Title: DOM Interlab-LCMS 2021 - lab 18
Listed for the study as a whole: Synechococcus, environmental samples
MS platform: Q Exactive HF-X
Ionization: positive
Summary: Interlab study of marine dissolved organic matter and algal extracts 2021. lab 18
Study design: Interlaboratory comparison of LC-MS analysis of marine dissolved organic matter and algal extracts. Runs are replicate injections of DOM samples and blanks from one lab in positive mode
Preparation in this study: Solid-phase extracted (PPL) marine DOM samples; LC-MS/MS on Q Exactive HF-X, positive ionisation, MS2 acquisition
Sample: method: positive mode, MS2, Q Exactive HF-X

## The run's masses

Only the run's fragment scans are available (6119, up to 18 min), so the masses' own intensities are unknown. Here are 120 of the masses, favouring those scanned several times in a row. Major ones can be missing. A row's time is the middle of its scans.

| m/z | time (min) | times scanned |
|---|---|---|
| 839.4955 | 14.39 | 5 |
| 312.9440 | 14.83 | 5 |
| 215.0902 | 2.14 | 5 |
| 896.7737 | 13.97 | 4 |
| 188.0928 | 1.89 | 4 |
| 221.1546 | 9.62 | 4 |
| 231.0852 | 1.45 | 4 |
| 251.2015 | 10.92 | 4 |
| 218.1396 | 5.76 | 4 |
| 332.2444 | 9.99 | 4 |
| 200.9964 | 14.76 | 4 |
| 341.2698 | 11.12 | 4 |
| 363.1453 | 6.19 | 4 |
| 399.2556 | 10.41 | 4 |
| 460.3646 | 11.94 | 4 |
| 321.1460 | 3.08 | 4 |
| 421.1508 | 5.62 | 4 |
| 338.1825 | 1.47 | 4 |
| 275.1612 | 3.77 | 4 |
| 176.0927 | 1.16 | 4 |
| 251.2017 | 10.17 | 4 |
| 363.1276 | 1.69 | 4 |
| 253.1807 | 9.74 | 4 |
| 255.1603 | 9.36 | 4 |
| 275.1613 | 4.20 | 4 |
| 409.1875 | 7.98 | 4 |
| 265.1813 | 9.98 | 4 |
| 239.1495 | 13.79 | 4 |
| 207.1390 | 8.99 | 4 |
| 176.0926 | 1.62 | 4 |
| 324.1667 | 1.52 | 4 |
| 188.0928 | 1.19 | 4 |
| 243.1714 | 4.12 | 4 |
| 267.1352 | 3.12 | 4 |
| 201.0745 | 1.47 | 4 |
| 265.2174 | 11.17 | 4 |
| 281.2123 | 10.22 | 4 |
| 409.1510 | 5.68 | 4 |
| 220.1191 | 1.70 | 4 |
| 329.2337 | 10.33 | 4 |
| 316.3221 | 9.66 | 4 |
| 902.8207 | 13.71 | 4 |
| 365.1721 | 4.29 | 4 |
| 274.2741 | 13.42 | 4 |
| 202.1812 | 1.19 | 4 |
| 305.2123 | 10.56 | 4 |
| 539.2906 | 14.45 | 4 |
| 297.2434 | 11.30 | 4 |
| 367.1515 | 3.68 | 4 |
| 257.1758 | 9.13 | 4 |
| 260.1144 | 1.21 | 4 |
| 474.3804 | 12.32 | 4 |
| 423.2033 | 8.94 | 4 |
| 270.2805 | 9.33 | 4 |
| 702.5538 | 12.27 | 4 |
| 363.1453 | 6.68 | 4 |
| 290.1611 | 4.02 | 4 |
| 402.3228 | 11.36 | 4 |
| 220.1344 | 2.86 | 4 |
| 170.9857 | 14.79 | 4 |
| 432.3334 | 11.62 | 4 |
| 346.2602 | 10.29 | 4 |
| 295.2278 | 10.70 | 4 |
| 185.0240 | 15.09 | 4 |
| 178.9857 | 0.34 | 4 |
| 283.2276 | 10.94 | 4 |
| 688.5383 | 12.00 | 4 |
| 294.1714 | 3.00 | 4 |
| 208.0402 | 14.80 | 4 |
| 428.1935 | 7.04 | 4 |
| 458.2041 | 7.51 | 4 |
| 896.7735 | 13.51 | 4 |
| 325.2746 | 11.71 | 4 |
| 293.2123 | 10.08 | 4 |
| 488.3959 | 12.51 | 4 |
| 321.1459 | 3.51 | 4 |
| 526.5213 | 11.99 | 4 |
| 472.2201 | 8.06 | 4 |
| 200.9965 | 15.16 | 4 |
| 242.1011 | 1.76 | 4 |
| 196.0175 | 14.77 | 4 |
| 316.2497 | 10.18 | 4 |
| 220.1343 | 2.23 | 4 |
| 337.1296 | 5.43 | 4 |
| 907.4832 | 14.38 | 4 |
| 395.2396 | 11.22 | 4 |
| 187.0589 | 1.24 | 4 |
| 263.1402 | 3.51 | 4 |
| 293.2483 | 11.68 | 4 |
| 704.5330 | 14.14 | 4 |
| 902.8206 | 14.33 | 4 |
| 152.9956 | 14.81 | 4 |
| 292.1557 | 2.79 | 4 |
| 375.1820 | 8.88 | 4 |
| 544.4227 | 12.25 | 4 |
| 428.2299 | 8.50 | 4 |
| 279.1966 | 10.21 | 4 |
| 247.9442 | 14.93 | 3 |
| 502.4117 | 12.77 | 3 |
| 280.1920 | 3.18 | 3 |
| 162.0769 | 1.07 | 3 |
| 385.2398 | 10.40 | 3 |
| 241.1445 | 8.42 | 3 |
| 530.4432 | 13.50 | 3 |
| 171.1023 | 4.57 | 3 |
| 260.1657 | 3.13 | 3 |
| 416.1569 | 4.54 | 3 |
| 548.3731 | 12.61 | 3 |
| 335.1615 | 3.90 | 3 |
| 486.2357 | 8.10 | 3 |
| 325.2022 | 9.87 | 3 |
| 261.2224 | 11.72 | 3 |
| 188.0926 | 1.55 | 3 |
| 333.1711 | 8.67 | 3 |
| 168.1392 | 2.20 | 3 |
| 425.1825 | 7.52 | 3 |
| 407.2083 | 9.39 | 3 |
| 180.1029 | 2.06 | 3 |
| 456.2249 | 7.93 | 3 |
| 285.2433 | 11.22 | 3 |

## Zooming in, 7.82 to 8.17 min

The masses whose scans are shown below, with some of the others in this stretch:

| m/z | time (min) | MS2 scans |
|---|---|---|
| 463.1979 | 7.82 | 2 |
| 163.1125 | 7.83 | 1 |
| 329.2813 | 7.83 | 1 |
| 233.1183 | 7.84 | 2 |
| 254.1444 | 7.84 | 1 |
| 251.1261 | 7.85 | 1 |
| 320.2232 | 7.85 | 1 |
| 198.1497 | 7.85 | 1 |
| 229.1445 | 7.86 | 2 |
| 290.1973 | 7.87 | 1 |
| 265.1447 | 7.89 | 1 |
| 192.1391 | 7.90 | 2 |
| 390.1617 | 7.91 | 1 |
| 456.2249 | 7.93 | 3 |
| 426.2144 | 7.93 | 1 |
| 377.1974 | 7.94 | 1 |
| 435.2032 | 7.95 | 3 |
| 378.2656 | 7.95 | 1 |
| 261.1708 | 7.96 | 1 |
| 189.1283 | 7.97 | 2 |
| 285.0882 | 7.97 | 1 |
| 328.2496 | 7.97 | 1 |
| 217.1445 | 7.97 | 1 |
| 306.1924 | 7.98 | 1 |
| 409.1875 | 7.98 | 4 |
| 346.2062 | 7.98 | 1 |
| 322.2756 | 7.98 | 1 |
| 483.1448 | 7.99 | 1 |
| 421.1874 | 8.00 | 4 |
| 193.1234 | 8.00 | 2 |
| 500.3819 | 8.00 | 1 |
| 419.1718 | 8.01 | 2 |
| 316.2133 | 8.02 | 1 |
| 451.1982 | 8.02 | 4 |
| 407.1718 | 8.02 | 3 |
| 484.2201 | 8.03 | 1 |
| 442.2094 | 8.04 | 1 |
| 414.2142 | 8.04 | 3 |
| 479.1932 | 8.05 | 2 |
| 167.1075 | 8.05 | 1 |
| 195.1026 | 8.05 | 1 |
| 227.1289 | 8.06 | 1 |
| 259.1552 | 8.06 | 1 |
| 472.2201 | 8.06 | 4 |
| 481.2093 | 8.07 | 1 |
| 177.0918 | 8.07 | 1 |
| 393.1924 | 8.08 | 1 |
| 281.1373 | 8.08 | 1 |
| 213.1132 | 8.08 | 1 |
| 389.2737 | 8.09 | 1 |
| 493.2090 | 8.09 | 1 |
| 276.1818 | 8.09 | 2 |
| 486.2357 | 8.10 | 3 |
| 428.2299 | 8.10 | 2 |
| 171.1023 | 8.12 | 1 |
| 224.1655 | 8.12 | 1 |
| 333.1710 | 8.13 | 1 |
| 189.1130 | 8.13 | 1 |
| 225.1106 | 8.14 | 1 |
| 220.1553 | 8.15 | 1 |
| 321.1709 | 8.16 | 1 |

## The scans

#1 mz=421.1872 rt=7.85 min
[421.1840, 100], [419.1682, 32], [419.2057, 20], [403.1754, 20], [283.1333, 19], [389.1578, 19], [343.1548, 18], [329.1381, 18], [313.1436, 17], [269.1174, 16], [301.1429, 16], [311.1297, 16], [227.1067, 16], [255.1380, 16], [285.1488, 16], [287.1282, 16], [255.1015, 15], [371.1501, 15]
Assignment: Ion formula probably C22H29O8+. Confidence 0.81.
Fragment ions:
227.1067 = C15H15O2+ (loss of C7H14O6)
255.1015 = C16H15O3+ (loss of C6H14O5)
255.1380 = C17H19O2+ (loss of C5H10O6)
269.1174 = C17H17O3+ (loss of C5H12O5)
283.1333 = C18H19O3+ (loss of C4H10O5)
285.1488 = C18H21O3+ (loss of C4H8O5)
287.1282 = C17H19O4+ (loss of C5H10O4)
301.1429 = C18H21O4+ (loss of C4H8O4)
311.1297 = C19H19O4+
313.1436 = C19H21O4+ (loss of C3H8O4)
329.1381 = C19H21O5+ (loss of C3H8O3)
343.1548 = C20H23O5+ (loss of C2H6O3)
371.1501 = C21H23O6+
403.1754 = C22H27O7+ (loss of H2O)
421.1840 = C22H29O8+ (precursor)
Possible structures for C22H28O8 [M+H]+ (probability):
COC(=O)C(CC=O)C1(C)CCC2C(=O)OC(c3ccoc3)CC2(C)C1C(=O)OC: 13%
none of these: 87%

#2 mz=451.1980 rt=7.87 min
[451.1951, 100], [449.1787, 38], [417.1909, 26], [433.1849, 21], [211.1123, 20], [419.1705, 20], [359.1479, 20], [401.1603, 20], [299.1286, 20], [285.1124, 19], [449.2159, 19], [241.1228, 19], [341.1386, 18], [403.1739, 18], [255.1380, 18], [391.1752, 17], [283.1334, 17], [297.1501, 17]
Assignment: Ion C23H31O9+, likely [M+H]+ of C23H30O9; structure open. Confidence 0.83.
Fragment ions:
211.1123 = C15H15O+
241.1228 = C16H17O2+
255.1380 = C17H19O2+ (loss of C6H12O7)
283.1334 = C18H19O3+ (loss of C5H12O6)
285.1124 = C17H17O4+ (loss of C6H14O5)
297.1501 = C19H21O3+ (loss of C4H10O6)
299.1286 = C18H19O4+ (loss of C5H12O5)
341.1386 = C20H21O5+
359.1479 = C20H23O6+ (loss of C3H8O3)
391.1752 = C21H27O7+ (loss of C2H4O2)
401.1603 = C22H25O7+
403.1739 = C22H27O7+ (loss of CH4O2)
419.1705 = C22H27O8+ (loss of CH4O)
433.1849 = C23H29O8+ (loss of H2O)
451.1951 = C23H31O9+ (precursor)

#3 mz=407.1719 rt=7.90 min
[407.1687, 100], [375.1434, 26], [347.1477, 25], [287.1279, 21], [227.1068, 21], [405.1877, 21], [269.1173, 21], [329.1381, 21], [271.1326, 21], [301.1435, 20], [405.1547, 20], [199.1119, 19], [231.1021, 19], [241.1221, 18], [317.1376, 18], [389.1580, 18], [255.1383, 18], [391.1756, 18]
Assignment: The ion is C21H27O8+. Confidence 1.00.
Fragment ions:
199.1119 = C14H15O+
227.1068 = C15H15O2+ (loss of C6H12O6)
231.1021 = C14H15O3+ (loss of C7H12O5)
241.1221 = C16H17O2+ (loss of C5H10O6)
255.1383 = C17H19O2+ (loss of C4H8O6)
269.1173 = C17H17O3+ (loss of C4H10O5)
271.1326 = C17H19O3+ (loss of C4H8O5)
287.1279 = C17H19O4+ (loss of C4H8O4)
301.1435 = C18H21O4+ (loss of C3H6O4)
317.1376 = C18H21O5+ (loss of C3H6O3)
329.1381 = C19H21O5+ (loss of C2H6O3)
375.1434 = C20H23O7+ (loss of CH4O)
407.1687 = C21H27O8+ (precursor)

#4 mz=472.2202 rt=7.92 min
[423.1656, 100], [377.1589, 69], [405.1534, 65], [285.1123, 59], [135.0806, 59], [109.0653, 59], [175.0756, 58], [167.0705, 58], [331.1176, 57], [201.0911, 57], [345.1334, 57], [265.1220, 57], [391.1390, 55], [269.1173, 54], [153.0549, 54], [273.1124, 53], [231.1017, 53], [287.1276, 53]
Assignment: Ion formula probably C22H34NO10+. Confidence 0.51.
Fragment ions:
109.0653 = C7H9O+
135.0806 = C9H11O+
153.0549 = C8H9O3+
167.0705 = C9H11O3+
175.0756 = C11H11O2+
201.0911 = C13H13O2+
231.1017 = C14H15O3+
345.1334 = C19H21O6+
377.1589 = C20H25O7+
391.1390 = C20H23O8+
405.1534 = C21H25O8+
423.1656 = C21H27O9+

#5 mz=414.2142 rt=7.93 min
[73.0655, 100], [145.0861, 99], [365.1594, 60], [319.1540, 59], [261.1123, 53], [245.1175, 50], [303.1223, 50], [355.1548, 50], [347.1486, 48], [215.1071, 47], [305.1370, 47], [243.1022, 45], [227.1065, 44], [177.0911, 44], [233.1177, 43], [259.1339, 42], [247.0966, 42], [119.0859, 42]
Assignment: Ion formula probably C20H32NO8+. Confidence 0.56.
Fragment ions:
73.0655 = C4H9O+
119.0859 = C9H11+
145.0861 = C7H13O3+
177.0911 = C11H13O2+
215.1071 = C14H15O2+
227.1065 = C15H15O2+
233.1177 = C14H17O3+ (loss of C6H15NO5)
303.1223 = C17H19O5+
319.1540 = C18H23O5+
347.1486 = C19H23O6+
365.1594 = C19H25O7+

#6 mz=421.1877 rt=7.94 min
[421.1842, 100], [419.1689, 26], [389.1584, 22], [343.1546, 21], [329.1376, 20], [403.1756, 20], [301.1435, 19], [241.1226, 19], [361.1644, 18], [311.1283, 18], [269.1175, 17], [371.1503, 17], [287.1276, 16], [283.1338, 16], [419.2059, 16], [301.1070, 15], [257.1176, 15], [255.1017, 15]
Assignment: Ion C22H29O8+, likely [M+H]+ of C22H28O8; structure open. Confidence 0.91.
Fragment ions:
241.1226 = C16H17O2+ (loss of C6H12O6)
255.1017 = C16H15O3+ (loss of C6H14O5)
257.1176 = C16H17O3+ (loss of C6H12O5)
269.1175 = C17H17O3+ (loss of C5H12O5)
283.1338 = C18H19O3+ (loss of C4H10O5)
287.1276 = C17H19O4+ (loss of C5H10O4)
301.1070 = C17H17O5+ (loss of C5H12O3)
301.1435 = C18H21O4+ (loss of C4H8O4)
311.1283 = C19H19O4+
329.1376 = C19H21O5+ (loss of C3H8O3)
343.1546 = C20H23O5+ (loss of C2H6O3)
361.1644 = C20H25O6+ (loss of C2H4O2)
371.1503 = C21H23O6+
389.1584 = C21H25O7+ (loss of CH4O)
403.1756 = C22H27O7+ (loss of H2O)
421.1842 = C22H29O8+ (precursor)
Possible structures for C22H28O8 [M+H]+ (probability):
COC1=C(OC)C(=O)C2(C)C(C1)CC1OC(=O)CC3C(CO)=C(OC)C(=O)C2C13C: 7%
COC(=O)C(CC=O)C1(C)CCC2C(=O)OC(c3ccoc3)CC2(C)C1C(=O)OC: 6%
none of these: 87%

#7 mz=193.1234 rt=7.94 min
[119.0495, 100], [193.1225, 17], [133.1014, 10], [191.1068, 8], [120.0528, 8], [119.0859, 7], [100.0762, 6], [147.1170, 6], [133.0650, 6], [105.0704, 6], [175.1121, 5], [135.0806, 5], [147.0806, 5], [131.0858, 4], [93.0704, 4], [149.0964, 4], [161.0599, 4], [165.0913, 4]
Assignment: The ion is C12H17O2+. Confidence 1.00.
Fragment ions:
93.0704 = C7H9+ (loss of C5H8O2)
105.0704 = C8H9+ (loss of C4H8O2)
119.0495 = C8H7O+ (loss of C4H10O)
119.0859 = C9H11+ (loss of C3H6O2)
131.0858 = C10H11+ (loss of C2H6O2)
133.0650 = C9H9O+ (loss of C3H8O)
133.1014 = C10H13+ (loss of C2H4O2)
135.0806 = C9H11O+ (loss of C3H6O)
147.0806 = C10H11O+ (loss of C2H6O)
147.1170 = C11H15+ (loss of CH2O2)
175.1121 = C12H15O+ (loss of H2O)
193.1225 = C12H17O2+ (precursor)

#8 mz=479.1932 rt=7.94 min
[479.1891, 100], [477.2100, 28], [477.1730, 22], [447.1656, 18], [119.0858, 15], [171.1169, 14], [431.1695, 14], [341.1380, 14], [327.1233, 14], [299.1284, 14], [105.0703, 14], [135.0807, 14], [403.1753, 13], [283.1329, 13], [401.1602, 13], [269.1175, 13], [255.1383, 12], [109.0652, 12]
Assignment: Ion formula probably C24H31O10+. Confidence 0.71.
Fragment ions:
105.0703 = C8H9+
109.0652 = C7H9O+
119.0858 = C9H11+
135.0807 = C9H11O+
171.1169 = C13H15+
255.1383 = C17H19O2+
269.1175 = C17H17O3+
283.1329 = C18H19O3+ (loss of C6H12O7)
299.1284 = C18H19O4+ (loss of C6H12O6)
327.1233 = C19H19O5+ (loss of C5H12O5)
341.1380 = C20H21O5+ (loss of C4H10O5)
401.1602 = C22H25O7+ (loss of C2H6O3)
403.1753 = C22H27O7+ (loss of C2H4O3)
431.1695 = C23H27O8+ (loss of CH4O2)
447.1656 = C23H27O9+ (loss of CH4O)
479.1891 = C24H31O10+ (precursor)

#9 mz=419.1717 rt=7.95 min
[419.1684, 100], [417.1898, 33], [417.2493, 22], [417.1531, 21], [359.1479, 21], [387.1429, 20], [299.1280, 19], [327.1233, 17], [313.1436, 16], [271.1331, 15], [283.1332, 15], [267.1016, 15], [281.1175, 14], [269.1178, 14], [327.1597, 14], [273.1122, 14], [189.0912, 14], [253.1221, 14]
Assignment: Ion formula probably C22H27O8+. Confidence 0.81.
Fragment ions:
189.0912 = C12H13O2+
253.1221 = C17H17O2+ (loss of C5H10O6)
267.1016 = C17H15O3+ (loss of C5H12O5)
269.1178 = C17H17O3+ (loss of C5H10O5)
271.1331 = C17H19O3+ (loss of C5H8O5)
273.1122 = C16H17O4+ (loss of C6H10O4)
281.1175 = C18H17O3+ (loss of C4H10O5)
283.1332 = C18H19O3+ (loss of C4H8O5)
299.1280 = C18H19O4+ (loss of C4H8O4)
313.1436 = C19H21O4+ (loss of C3H6O4)
327.1233 = C19H19O5+ (loss of C3H8O3)
327.1597 = C20H23O4+ (loss of C2H4O4)
359.1479 = C20H23O6+ (loss of C2H4O2)
387.1429 = C21H23O7+ (loss of CH4O)
419.1684 = C22H27O8+ (precursor)

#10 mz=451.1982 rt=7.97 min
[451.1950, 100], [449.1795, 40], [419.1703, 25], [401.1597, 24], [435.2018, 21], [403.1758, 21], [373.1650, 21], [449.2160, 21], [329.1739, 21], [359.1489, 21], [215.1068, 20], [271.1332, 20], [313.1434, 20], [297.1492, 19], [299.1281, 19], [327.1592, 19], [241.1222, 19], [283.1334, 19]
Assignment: Ion C23H31O9+, likely [M+H]+ of C23H30O9; structure open. This scan alone may not settle the call. Confidence 0.77.
Fragment ions:
215.1068 = C14H15O2+
241.1222 = C16H17O2+
271.1332 = C17H19O3+ (loss of C6H12O6)
283.1334 = C18H19O3+ (loss of C5H12O6)
297.1492 = C19H21O3+ (loss of C4H10O6)
299.1281 = C18H19O4+ (loss of C5H12O5)
313.1434 = C19H21O4+ (loss of C4H10O5)
327.1592 = C20H23O4+ (loss of C3H8O5)
329.1739 = C20H25O4+ (loss of C3H6O5)
359.1489 = C20H23O6+ (loss of C3H8O3)
373.1650 = C21H25O6+ (loss of C2H6O3)
401.1597 = C22H25O7+
403.1758 = C22H27O7+ (loss of CH4O2)
419.1703 = C22H27O8+ (loss of CH4O)
451.1950 = C23H31O9+ (precursor)

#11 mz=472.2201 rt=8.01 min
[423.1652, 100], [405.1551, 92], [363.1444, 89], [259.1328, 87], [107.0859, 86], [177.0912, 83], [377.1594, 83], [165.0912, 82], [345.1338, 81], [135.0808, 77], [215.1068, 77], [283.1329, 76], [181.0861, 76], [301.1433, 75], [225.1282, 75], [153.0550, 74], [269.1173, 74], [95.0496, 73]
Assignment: Ion formula probably C22H34NO10+. The call may need more than this one scan. Confidence 0.56.
Fragment ions:
95.0496 = C6H7O+
107.0859 = C8H11+
135.0808 = C9H11O+
153.0550 = C8H9O3+
165.0912 = C10H13O2+
177.0912 = C11H13O2+
181.0861 = C10H13O3+
215.1068 = C14H15O2+
225.1282 = C16H17O+
259.1328 = C16H19O3+
345.1338 = C19H21O6+
363.1444 = C19H23O7+
377.1594 = C20H25O7+
405.1551 = C21H25O8+
423.1652 = C21H27O9+

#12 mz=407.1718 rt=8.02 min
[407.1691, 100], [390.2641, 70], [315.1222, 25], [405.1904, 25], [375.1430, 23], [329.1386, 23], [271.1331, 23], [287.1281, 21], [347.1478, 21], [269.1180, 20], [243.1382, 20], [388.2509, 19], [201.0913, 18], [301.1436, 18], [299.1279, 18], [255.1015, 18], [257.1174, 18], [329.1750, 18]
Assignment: Ion formula probably C21H27O8+. Confidence 0.59.
Fragment ions:
201.0913 = C13H13O2+
243.1382 = C16H19O2+ (loss of C5H8O6)
255.1015 = C16H15O3+ (loss of C5H12O5)
257.1174 = C16H17O3+ (loss of C5H10O5)
269.1180 = C17H17O3+ (loss of C4H10O5)
271.1331 = C17H19O3+ (loss of C4H8O5)
287.1281 = C17H19O4+ (loss of C4H8O4)
299.1279 = C18H19O4+ (loss of C3H8O4)
301.1436 = C18H21O4+ (loss of C3H6O4)
315.1222 = C18H19O5+ (loss of C3H8O3)
329.1386 = C19H21O5+ (loss of C2H6O3)
329.1750 = C20H25O4+ (loss of CH2O4)
347.1478 = C19H23O6+ (loss of C2H4O2)
375.1430 = C20H23O7+ (loss of CH4O)
407.1691 = C21H27O8+ (precursor)
Possible structures for C21H26O8 [M+H]+ (probability):
Ailantinol A, COC(=O)C(C)C1CC(=O)OC2CC3C(C)=CC(=O)C(O)C3(C)C3C(=O)OCC213: 35%
none of these: 65%

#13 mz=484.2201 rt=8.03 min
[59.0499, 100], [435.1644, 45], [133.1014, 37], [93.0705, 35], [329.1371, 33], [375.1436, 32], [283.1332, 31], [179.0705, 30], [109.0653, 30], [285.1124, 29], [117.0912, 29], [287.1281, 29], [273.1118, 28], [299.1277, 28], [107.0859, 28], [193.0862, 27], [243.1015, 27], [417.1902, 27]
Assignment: Small ions: 133.1014 C10H13+, 109.0653 C7H9O+, 107.0859 C8H11+, 93.0705 C7H9+, 59.0499 C3H7O+.

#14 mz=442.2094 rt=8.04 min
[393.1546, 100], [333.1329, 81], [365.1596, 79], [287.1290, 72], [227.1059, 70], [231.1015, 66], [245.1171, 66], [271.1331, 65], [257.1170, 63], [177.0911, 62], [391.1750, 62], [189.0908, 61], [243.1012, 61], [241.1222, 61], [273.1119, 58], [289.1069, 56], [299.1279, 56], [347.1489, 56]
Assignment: Ion formula probably C21H32NO9+. Confidence 0.54.
Fragment ions:
177.0911 = C11H13O2+
189.0908 = C12H13O2+
227.1059 = C15H15O2+
231.1015 = C14H15O3+
241.1222 = C16H17O2+
243.1012 = C15H15O3+
245.1171 = C15H17O3+ (loss of C6H15NO6)
299.1279 = C18H19O4+
333.1329 = C18H21O6+
347.1489 = C19H23O6+
365.1596 = C19H25O7+ (loss of C2H7NO2)
393.1546 = C20H25O8+

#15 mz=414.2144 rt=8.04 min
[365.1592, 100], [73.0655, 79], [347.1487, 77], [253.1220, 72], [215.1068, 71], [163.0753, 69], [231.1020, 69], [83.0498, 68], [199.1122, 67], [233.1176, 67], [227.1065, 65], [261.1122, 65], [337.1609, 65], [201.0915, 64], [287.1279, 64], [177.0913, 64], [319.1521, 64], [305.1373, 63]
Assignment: Ion formula probably C20H32NO8+. Confidence 0.59.
Fragment ions:
73.0655 = C4H9O+
83.0498 = C5H7O+
163.0753 = C10H11O2+
177.0913 = C11H13O2+
199.1122 = C14H15O+
201.0915 = C13H13O2+
215.1068 = C14H15O2+
227.1065 = C15H15O2+
233.1176 = C14H17O3+ (loss of C6H15NO5)
253.1220 = C17H17O2+
287.1279 = C17H19O4+
347.1487 = C19H23O6+
365.1592 = C19H25O7+

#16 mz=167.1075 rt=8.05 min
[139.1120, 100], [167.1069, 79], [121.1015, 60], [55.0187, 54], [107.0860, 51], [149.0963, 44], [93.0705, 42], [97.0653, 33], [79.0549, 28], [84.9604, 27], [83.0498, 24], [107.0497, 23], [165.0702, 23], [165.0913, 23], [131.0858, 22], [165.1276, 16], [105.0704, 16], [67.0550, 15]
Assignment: The ion is C10H15O2+. Confidence 1.00.
Fragment ions:
55.0187 = C3H3O+ (loss of C7H12O)
67.0550 = C5H7+ (loss of C5H8O2)
79.0549 = C6H7+ (loss of C4H8O2)
83.0498 = C5H7O+ (loss of C5H8O)
93.0705 = C7H9+ (loss of C3H6O2)
97.0653 = C6H9O+ (loss of C4H6O)
105.0704 = C8H9+ (loss of C2H6O2)
107.0497 = C7H7O+ (loss of C3H8O)
107.0860 = C8H11+ (loss of C2H4O2)
121.1015 = C9H13+ (loss of CH2O2)
131.0858 = C10H11+ (loss of 2 H2O)
139.1120 = C9H15O+ (loss of CO)
149.0963 = C10H13O+ (loss of H2O)
167.1069 = C10H15O2+ (precursor)

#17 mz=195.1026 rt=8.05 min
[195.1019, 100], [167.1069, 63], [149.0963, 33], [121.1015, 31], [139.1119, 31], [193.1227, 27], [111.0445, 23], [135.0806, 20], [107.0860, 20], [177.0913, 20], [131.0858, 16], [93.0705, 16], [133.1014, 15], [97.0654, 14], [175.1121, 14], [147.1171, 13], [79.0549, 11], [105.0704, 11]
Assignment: The ion is C11H15O3+. Confidence 1.00.
Fragment ions:
79.0549 = C6H7+ (loss of C5H8O3)
93.0705 = C7H9+ (loss of C4H6O3)
97.0654 = C6H9O+ (loss of C5H6O2)
105.0704 = C8H9+ (loss of C3H6O3)
107.0860 = C8H11+ (loss of C3H4O3)
111.0445 = C6H7O2+ (loss of C5H8O)
121.1015 = C9H13+ (loss of C2H2O3)
131.0858 = C10H11+ (loss of CH2O2 + H2O)
133.1014 = C10H13+ (loss of CH2O3)
135.0806 = C9H11O+ (loss of C2H4O2)
139.1119 = C9H15O+ (loss of C2O2)
149.0963 = C10H13O+ (loss of CH2O2)
167.1069 = C10H15O2+ (loss of CO)
177.0913 = C11H13O2+ (loss of H2O)
195.1019 = C11H15O3+ (precursor)

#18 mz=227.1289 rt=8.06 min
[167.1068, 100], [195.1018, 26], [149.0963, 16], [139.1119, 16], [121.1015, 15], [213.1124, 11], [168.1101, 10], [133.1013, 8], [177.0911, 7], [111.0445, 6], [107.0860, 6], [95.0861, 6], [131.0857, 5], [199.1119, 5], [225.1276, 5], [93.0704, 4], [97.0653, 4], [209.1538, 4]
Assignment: Ion C12H19O4+, likely [M+H]+ of C12H18O4; structure open. Confidence 0.97.
Fragment ions:
93.0704 = C7H9+ (loss of C5H10O4)
95.0861 = C7H11+ (loss of C5H8O4)
107.0860 = C8H11+ (loss of C4H8O4)
111.0445 = C6H7O2+ (loss of C6H12O2)
121.1015 = C9H13+ (loss of C3H6O4)
131.0857 = C10H11+
133.1013 = C10H13+ (loss of C2H6O4)
139.1119 = C9H15O+ (loss of C3H4O3)
149.0963 = C10H13O+ (loss of C2H6O3)
167.1068 = C10H15O2+ (loss of C2H4O2)
177.0911 = C11H13O2+
195.1018 = C11H15O3+ (loss of CH4O)
213.1124 = C11H17O4+ (loss of CH2)

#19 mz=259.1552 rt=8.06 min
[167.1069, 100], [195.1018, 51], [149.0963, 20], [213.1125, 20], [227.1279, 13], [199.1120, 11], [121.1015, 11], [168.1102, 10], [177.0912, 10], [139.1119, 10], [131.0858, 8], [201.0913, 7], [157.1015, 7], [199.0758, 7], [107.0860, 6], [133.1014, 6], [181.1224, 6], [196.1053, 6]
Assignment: Ion C13H23O5+, likely [M+H]+ of C13H22O5; structure open. Confidence 0.95.
Fragment ions:
107.0860 = C8H11+ (loss of C5H12O5)
121.1015 = C9H13+ (loss of C4H10O5)
131.0858 = C10H11+
133.1014 = C10H13+
139.1119 = C9H15O+ (loss of C4H8O4)
149.0963 = C10H13O+
157.1015 = C12H13+
167.1069 = C10H15O2+ (loss of C3H8O3)
177.0912 = C11H13O2+
181.1224 = C11H17O2+ (loss of C2H6O3)
195.1018 = C11H15O3+
213.1125 = C11H17O4+ (loss of C2H6O)
227.1279 = C12H19O4+ (loss of CH4O)
Possible structures for C13H22O5 [M+H]+ (probability):
dimethyl 4-oxoundecanedioate, COC(=O)CCCCCCC(=O)CCC(=O)OC: 13%
none of these: 87%

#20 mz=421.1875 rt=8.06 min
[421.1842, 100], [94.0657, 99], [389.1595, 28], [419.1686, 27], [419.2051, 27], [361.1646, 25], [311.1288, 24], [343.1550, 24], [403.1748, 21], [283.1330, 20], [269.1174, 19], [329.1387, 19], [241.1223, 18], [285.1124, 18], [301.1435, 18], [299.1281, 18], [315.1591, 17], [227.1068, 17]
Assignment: Ion C22H29O8+, likely [M+H]+ of C22H28O8; structure open. Confidence 0.91.
Fragment ions:
227.1068 = C15H15O2+ (loss of C7H14O6)
241.1223 = C16H17O2+ (loss of C6H12O6)
269.1174 = C17H17O3+ (loss of C5H12O5)
283.1330 = C18H19O3+ (loss of C4H10O5)
285.1124 = C17H17O4+ (loss of C5H12O4)
299.1281 = C18H19O4+ (loss of C4H10O4)
301.1435 = C18H21O4+ (loss of C4H8O4)
311.1288 = C19H19O4+
315.1591 = C19H23O4+ (loss of C3H6O4)
329.1387 = C19H21O5+ (loss of C3H8O3)
343.1550 = C20H23O5+ (loss of C2H6O3)
361.1646 = C20H25O6+ (loss of C2H4O2)
389.1595 = C21H25O7+ (loss of CH4O)
403.1748 = C22H27O7+ (loss of H2O)
421.1842 = C22H29O8+ (precursor)

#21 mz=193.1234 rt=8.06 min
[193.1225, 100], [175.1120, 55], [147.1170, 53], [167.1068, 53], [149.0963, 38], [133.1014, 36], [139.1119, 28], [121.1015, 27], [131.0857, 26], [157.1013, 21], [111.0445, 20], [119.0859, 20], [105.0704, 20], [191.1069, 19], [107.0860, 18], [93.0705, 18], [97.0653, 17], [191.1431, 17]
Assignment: The ion is C12H17O2+. Confidence 1.00.
Fragment ions:
93.0705 = C7H9+ (loss of C5H8O2)
97.0653 = C6H9O+ (loss of C6H8O)
105.0704 = C8H9+ (loss of C4H8O2)
107.0860 = C8H11+ (loss of C4H6O2)
111.0445 = C6H7O2+ (loss of C6H10)
119.0859 = C9H11+ (loss of C3H6O2)
121.1015 = C9H13+ (loss of C3H4O2)
131.0857 = C10H11+ (loss of C2H6O2)
133.1014 = C10H13+ (loss of C2H4O2)
139.1119 = C9H15O+ (loss of C3H2O)
147.1170 = C11H15+ (loss of CH2O2)
149.0963 = C10H13O+ (loss of C2H4O)
157.1013 = C12H13+ (loss of 2 H2O)
167.1068 = C10H15O2+ (loss of C2H2)
175.1120 = C12H15O+ (loss of H2O)
193.1225 = C12H17O2+ (precursor)

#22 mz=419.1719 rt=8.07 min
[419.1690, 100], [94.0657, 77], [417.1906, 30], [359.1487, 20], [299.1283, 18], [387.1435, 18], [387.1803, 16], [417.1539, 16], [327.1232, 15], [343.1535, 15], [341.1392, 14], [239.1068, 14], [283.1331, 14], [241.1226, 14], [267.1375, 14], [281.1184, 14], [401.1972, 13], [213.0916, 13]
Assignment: Ion C22H27O8+, likely [M+H]+ of C22H26O8; structure open. Confidence 0.80.
Fragment ions:
213.0916 = C14H13O2+
239.1068 = C16H15O2+ (loss of C6H12O6)
241.1226 = C16H17O2+ (loss of C6H10O6)
267.1375 = C18H19O2+ (loss of C4H8O6)
281.1184 = C18H17O3+ (loss of C4H10O5)
283.1331 = C18H19O3+ (loss of C4H8O5)
299.1283 = C18H19O4+ (loss of C4H8O4)
327.1232 = C19H19O5+ (loss of C3H8O3)
341.1392 = C20H21O5+ (loss of C2H6O3)
343.1535 = C20H23O5+ (loss of C2H4O3)
359.1487 = C20H23O6+ (loss of C2H4O2)
387.1435 = C21H23O7+ (loss of CH4O)
419.1690 = C22H27O8+ (precursor)

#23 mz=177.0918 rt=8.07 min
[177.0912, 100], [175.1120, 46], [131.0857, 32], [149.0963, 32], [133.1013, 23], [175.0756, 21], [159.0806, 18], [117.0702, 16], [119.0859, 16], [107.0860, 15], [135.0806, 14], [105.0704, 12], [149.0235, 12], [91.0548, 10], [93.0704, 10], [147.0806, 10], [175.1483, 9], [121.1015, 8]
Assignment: The ion is C11H13O2+. Confidence 0.99.
Fragment ions:
91.0548 = C7H7+ (loss of C4H6O2)
93.0704 = C7H9+ (loss of C4H4O2)
105.0704 = C8H9+ (loss of C3H4O2)
107.0860 = C8H11+ (loss of C3H2O2)
117.0702 = C9H9+ (loss of C2H4O2)
119.0859 = C9H11+ (loss of C2H2O2)
121.1015 = C9H13+ (loss of C2O2)
131.0857 = C10H11+ (loss of CH2O2)
133.1013 = C10H13+ (loss of CO2)
135.0806 = C9H11O+ (loss of C2H2O)
147.0806 = C10H11O+ (loss of CH2O)
149.0963 = C10H13O+ (loss of CO)
159.0806 = C11H11O+ (loss of H2O)
177.0912 = C11H13O2+ (precursor)

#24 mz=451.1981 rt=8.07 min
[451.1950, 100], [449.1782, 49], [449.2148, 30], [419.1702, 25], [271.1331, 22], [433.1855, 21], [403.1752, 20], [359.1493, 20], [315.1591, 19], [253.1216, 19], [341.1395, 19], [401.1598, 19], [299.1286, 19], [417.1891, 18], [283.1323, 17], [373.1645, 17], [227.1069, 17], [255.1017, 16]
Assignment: Ion C23H31O9+, likely [M+H]+ of C23H30O9; structure open. Confidence 0.84.
Fragment ions:
227.1069 = C15H15O2+
253.1216 = C17H17O2+ (loss of C6H14O7)
255.1017 = C16H15O3+ (loss of C7H16O6)
271.1331 = C17H19O3+ (loss of C6H12O6)
283.1323 = C18H19O3+ (loss of C5H12O6)
299.1286 = C18H19O4+ (loss of C5H12O5)
315.1591 = C19H23O4+ (loss of C4H8O5)
341.1395 = C20H21O5+
359.1493 = C20H23O6+ (loss of C3H8O3)
373.1645 = C21H25O6+ (loss of C2H6O3)
401.1598 = C22H25O7+
403.1752 = C22H27O7+ (loss of CH4O2)
419.1702 = C22H27O8+ (loss of CH4O)
433.1855 = C23H29O8+ (loss of H2O)
451.1950 = C23H31O9+ (precursor)

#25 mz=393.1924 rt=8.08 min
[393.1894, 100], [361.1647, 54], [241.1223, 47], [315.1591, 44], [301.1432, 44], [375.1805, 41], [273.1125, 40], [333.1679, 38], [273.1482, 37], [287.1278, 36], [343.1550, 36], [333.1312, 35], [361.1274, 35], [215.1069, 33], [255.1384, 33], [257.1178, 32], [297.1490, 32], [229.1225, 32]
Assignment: Ion C21H29O7+, likely [M+H]+ of C21H28O7; structure open. Confidence 0.84.
Fragment ions:
215.1069 = C14H15O2+ (loss of C7H14O5)
229.1225 = C15H17O2+ (loss of C6H12O5)
241.1223 = C16H17O2+ (loss of C5H12O5)
255.1384 = C17H19O2+ (loss of C4H10O5)
257.1178 = C16H17O3+ (loss of C5H12O4)
273.1125 = C16H17O4+ (loss of C5H12O3)
273.1482 = C17H21O3+ (loss of C4H8O4)
287.1278 = C17H19O4+ (loss of C4H10O3)
297.1490 = C19H21O3+
301.1432 = C18H21O4+ (loss of C3H8O3)
315.1591 = C19H23O4+ (loss of C2H6O3)
343.1550 = C20H23O5+
361.1647 = C20H25O6+ (loss of CH4O)
375.1805 = C21H27O6+ (loss of H2O)
393.1894 = C21H29O7+ (precursor)

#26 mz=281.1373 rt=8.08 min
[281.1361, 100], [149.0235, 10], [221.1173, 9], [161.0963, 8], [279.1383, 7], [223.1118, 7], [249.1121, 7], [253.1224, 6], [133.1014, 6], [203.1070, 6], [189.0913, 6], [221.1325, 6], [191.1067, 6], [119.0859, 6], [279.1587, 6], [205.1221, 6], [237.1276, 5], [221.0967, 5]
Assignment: Appears at about the same time as scan 19, and together they fit one molecule, C13H22O5, as [M+H]+ there and [M+Na]+ here. The ion is then C13H22NaO5+.
Fragment ions:
119.0859 = C9H11+
133.1014 = C10H13+
161.0963 = C11H13O+
189.0913 = C12H13O2+
191.1067 = C12H15O2+
203.1070 = C13H15O2+
205.1221 = C13H17O2+
221.1173 = C13H17O3+
281.1361 = C13H22NaO5+ (precursor)

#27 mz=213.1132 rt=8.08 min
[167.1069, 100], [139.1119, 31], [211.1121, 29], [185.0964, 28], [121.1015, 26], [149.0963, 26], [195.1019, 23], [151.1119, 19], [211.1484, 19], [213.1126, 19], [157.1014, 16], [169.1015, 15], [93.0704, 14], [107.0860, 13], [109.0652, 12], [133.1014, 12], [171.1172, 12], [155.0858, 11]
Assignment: Ion C11H17O4+, likely [M+H]+ of C11H16O4; structure open. Confidence 0.77.
Fragment ions:
93.0704 = C7H9+ (loss of C4H8O4)
107.0860 = C8H11+ (loss of C3H6O4)
109.0652 = C7H9O+ (loss of C4H8O3)
121.1015 = C9H13+ (loss of C2H4O4)
133.1014 = C10H13+ (loss of CH4O4)
139.1119 = C9H15O+ (loss of C2H2O3)
149.0963 = C10H13O+ (loss of CH2O2 + H2O)
151.1119 = C10H15O+ (loss of CH2O3)
167.1069 = C10H15O2+ (loss of CH2O2)
195.1019 = C11H15O3+ (loss of H2O)
213.1126 = C11H17O4+ (precursor)

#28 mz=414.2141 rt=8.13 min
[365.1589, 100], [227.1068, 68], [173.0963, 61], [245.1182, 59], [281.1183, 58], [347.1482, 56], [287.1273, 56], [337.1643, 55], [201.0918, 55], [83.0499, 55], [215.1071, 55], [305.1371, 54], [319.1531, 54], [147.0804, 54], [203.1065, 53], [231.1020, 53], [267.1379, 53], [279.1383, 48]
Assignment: Ion formula probably C20H32NO8+. Confidence 0.59.
Fragment ions:
83.0499 = C5H7O+
147.0804 = C10H11O+
173.0963 = C12H13O+
201.0918 = C13H13O2+
203.1065 = C13H15O2+
215.1071 = C14H15O2+
227.1068 = C15H15O2+
267.1379 = C18H19O2+
279.1383 = C19H19O2+
281.1183 = C18H17O3+
287.1273 = C17H19O4+
319.1531 = C18H23O5+
337.1643 = C18H25O6+ (loss of C2H7NO2)
347.1482 = C19H23O6+
365.1589 = C19H25O7+

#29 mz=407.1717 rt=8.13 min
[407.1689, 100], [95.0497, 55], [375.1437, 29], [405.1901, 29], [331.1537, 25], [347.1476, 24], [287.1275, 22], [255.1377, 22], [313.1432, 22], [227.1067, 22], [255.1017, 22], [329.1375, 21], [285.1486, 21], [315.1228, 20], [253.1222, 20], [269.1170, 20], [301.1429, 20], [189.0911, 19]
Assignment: Ion C21H27O8+, likely [M+H]+ of C21H26O8; structure open. Confidence 0.70.
Fragment ions:
95.0497 = C6H7O+
189.0911 = C12H13O2+
227.1067 = C15H15O2+ (loss of C6H12O6)
253.1222 = C17H17O2+ (loss of C4H10O6)
255.1017 = C16H15O3+ (loss of C5H12O5)
255.1377 = C17H19O2+ (loss of C4H8O6)
269.1170 = C17H17O3+ (loss of C4H10O5)
285.1486 = C18H21O3+ (loss of C3H6O5)
287.1275 = C17H19O4+ (loss of C4H8O4)
301.1429 = C18H21O4+ (loss of C3H6O4)
313.1432 = C19H21O4+ (loss of C2H6O4)
315.1228 = C18H19O5+ (loss of C3H8O3)
329.1375 = C19H21O5+ (loss of C2H6O3)
331.1537 = C19H23O5+ (loss of C2H4O3)
375.1437 = C20H23O7+ (loss of CH4O)
407.1689 = C21H27O8+ (precursor)
Possible structures for C21H26O8 [M+H]+ (probability):
Ailantinol A, COC(=O)C(C)C1CC(=O)OC2CC3C(C)=CC(=O)C(O)C3(C)C3C(=O)OCC213: 13%
none of these: 87%

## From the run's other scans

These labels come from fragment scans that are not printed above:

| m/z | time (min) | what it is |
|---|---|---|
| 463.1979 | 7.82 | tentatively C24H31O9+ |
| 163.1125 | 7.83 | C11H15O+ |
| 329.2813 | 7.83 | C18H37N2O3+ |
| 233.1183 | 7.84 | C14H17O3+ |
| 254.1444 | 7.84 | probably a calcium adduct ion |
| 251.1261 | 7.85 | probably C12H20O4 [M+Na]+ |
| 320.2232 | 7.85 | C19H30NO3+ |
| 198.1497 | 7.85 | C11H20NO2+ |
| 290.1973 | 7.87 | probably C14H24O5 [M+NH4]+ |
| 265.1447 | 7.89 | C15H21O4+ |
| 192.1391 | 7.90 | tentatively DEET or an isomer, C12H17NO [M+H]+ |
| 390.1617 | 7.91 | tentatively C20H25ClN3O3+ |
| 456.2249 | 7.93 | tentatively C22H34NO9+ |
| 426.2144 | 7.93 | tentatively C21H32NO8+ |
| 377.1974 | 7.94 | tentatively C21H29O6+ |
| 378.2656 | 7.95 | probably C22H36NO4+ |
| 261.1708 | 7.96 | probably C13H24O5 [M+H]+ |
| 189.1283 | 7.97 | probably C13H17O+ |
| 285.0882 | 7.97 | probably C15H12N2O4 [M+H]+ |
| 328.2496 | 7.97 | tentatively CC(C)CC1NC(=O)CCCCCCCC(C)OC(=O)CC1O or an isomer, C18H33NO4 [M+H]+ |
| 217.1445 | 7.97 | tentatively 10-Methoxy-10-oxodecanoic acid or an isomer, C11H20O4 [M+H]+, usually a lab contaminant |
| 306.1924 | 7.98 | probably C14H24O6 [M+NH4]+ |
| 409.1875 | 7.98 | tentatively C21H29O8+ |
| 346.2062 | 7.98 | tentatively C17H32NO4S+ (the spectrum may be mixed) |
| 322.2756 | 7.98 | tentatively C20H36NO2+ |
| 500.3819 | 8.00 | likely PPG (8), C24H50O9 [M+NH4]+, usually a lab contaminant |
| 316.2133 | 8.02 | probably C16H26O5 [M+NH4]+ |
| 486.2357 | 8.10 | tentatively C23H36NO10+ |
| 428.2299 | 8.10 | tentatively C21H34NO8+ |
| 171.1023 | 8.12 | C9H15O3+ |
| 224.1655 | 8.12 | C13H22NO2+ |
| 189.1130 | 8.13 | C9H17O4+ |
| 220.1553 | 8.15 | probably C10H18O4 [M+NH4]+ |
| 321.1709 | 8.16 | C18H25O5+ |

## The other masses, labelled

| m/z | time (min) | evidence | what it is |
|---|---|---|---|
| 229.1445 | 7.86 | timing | probably [M+H]+ of the molecule that gives 251.1261 (C12H20O4) |
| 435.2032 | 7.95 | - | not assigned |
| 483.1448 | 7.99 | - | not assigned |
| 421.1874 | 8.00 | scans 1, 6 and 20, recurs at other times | probably C22H28O8 [M+H]+ (perhaps background, or a peak's tail) |
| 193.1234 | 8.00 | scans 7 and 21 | C12H17O2+ |
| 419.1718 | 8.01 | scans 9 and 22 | probably C22H26O8 [M+H]+ |
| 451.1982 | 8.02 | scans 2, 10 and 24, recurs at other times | probably C23H30O9 [M+H]+ (perhaps background, or a peak's tail) |
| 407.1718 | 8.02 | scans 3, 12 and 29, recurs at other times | probably C21H26O8 [M+H]+ (perhaps background, or a peak's tail) |
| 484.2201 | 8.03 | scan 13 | not assigned |
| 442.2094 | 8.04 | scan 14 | tentatively C21H32NO9+ |
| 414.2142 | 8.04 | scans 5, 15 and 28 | tentatively C20H32NO8+ |
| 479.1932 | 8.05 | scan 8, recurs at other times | tentatively C24H31O10+ (perhaps background, or a peak's tail) |
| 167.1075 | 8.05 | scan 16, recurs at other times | C10H15O2+ (perhaps background, or a peak's tail) |
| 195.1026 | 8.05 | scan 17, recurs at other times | C11H15O3+ (perhaps background, or a peak's tail) |
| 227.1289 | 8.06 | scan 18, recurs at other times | probably C12H18O4 [M+H]+ (perhaps background, or a peak's tail) |
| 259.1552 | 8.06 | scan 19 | probably C13H22O5 [M+H]+ |
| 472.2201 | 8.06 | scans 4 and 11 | tentatively C22H34NO10+ |
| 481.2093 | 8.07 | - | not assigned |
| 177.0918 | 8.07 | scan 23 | C11H13O2+ |
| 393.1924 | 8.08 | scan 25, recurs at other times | probably C21H28O7 [M+H]+ (perhaps background, or a peak's tail) |
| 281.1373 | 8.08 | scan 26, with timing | probably [M+Na]+ of the molecule that gives 259.1552 (C13H22O5) |
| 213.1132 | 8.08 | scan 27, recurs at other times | probably C11H16O4 [M+H]+ (perhaps background, or a peak's tail) |
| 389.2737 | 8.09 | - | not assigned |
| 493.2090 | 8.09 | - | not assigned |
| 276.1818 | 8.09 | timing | probably [M+NH4]+ of the molecule that gives 259.1552 (C13H22O5) |
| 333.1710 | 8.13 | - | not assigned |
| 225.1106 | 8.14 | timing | probably [M+Na]+ of the molecule that gives 220.1553 (C10H18O4) |

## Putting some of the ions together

- At 7.85 min, 2 masses probably come from one molecule, C12H20O4: 251.1261 [M+Na]+ and 229.1445 [M+H]+.
- At 8.06 min, 3 masses probably come from one molecule, C13H22O5: 259.1552 [M+H]+, 281.1373 [M+Na]+ and 276.1818 [M+NH4]+.
- At 8.15 min, 2 masses probably come from one molecule, C10H18O4: 220.1553 [M+NH4]+ and 225.1106 [M+Na]+.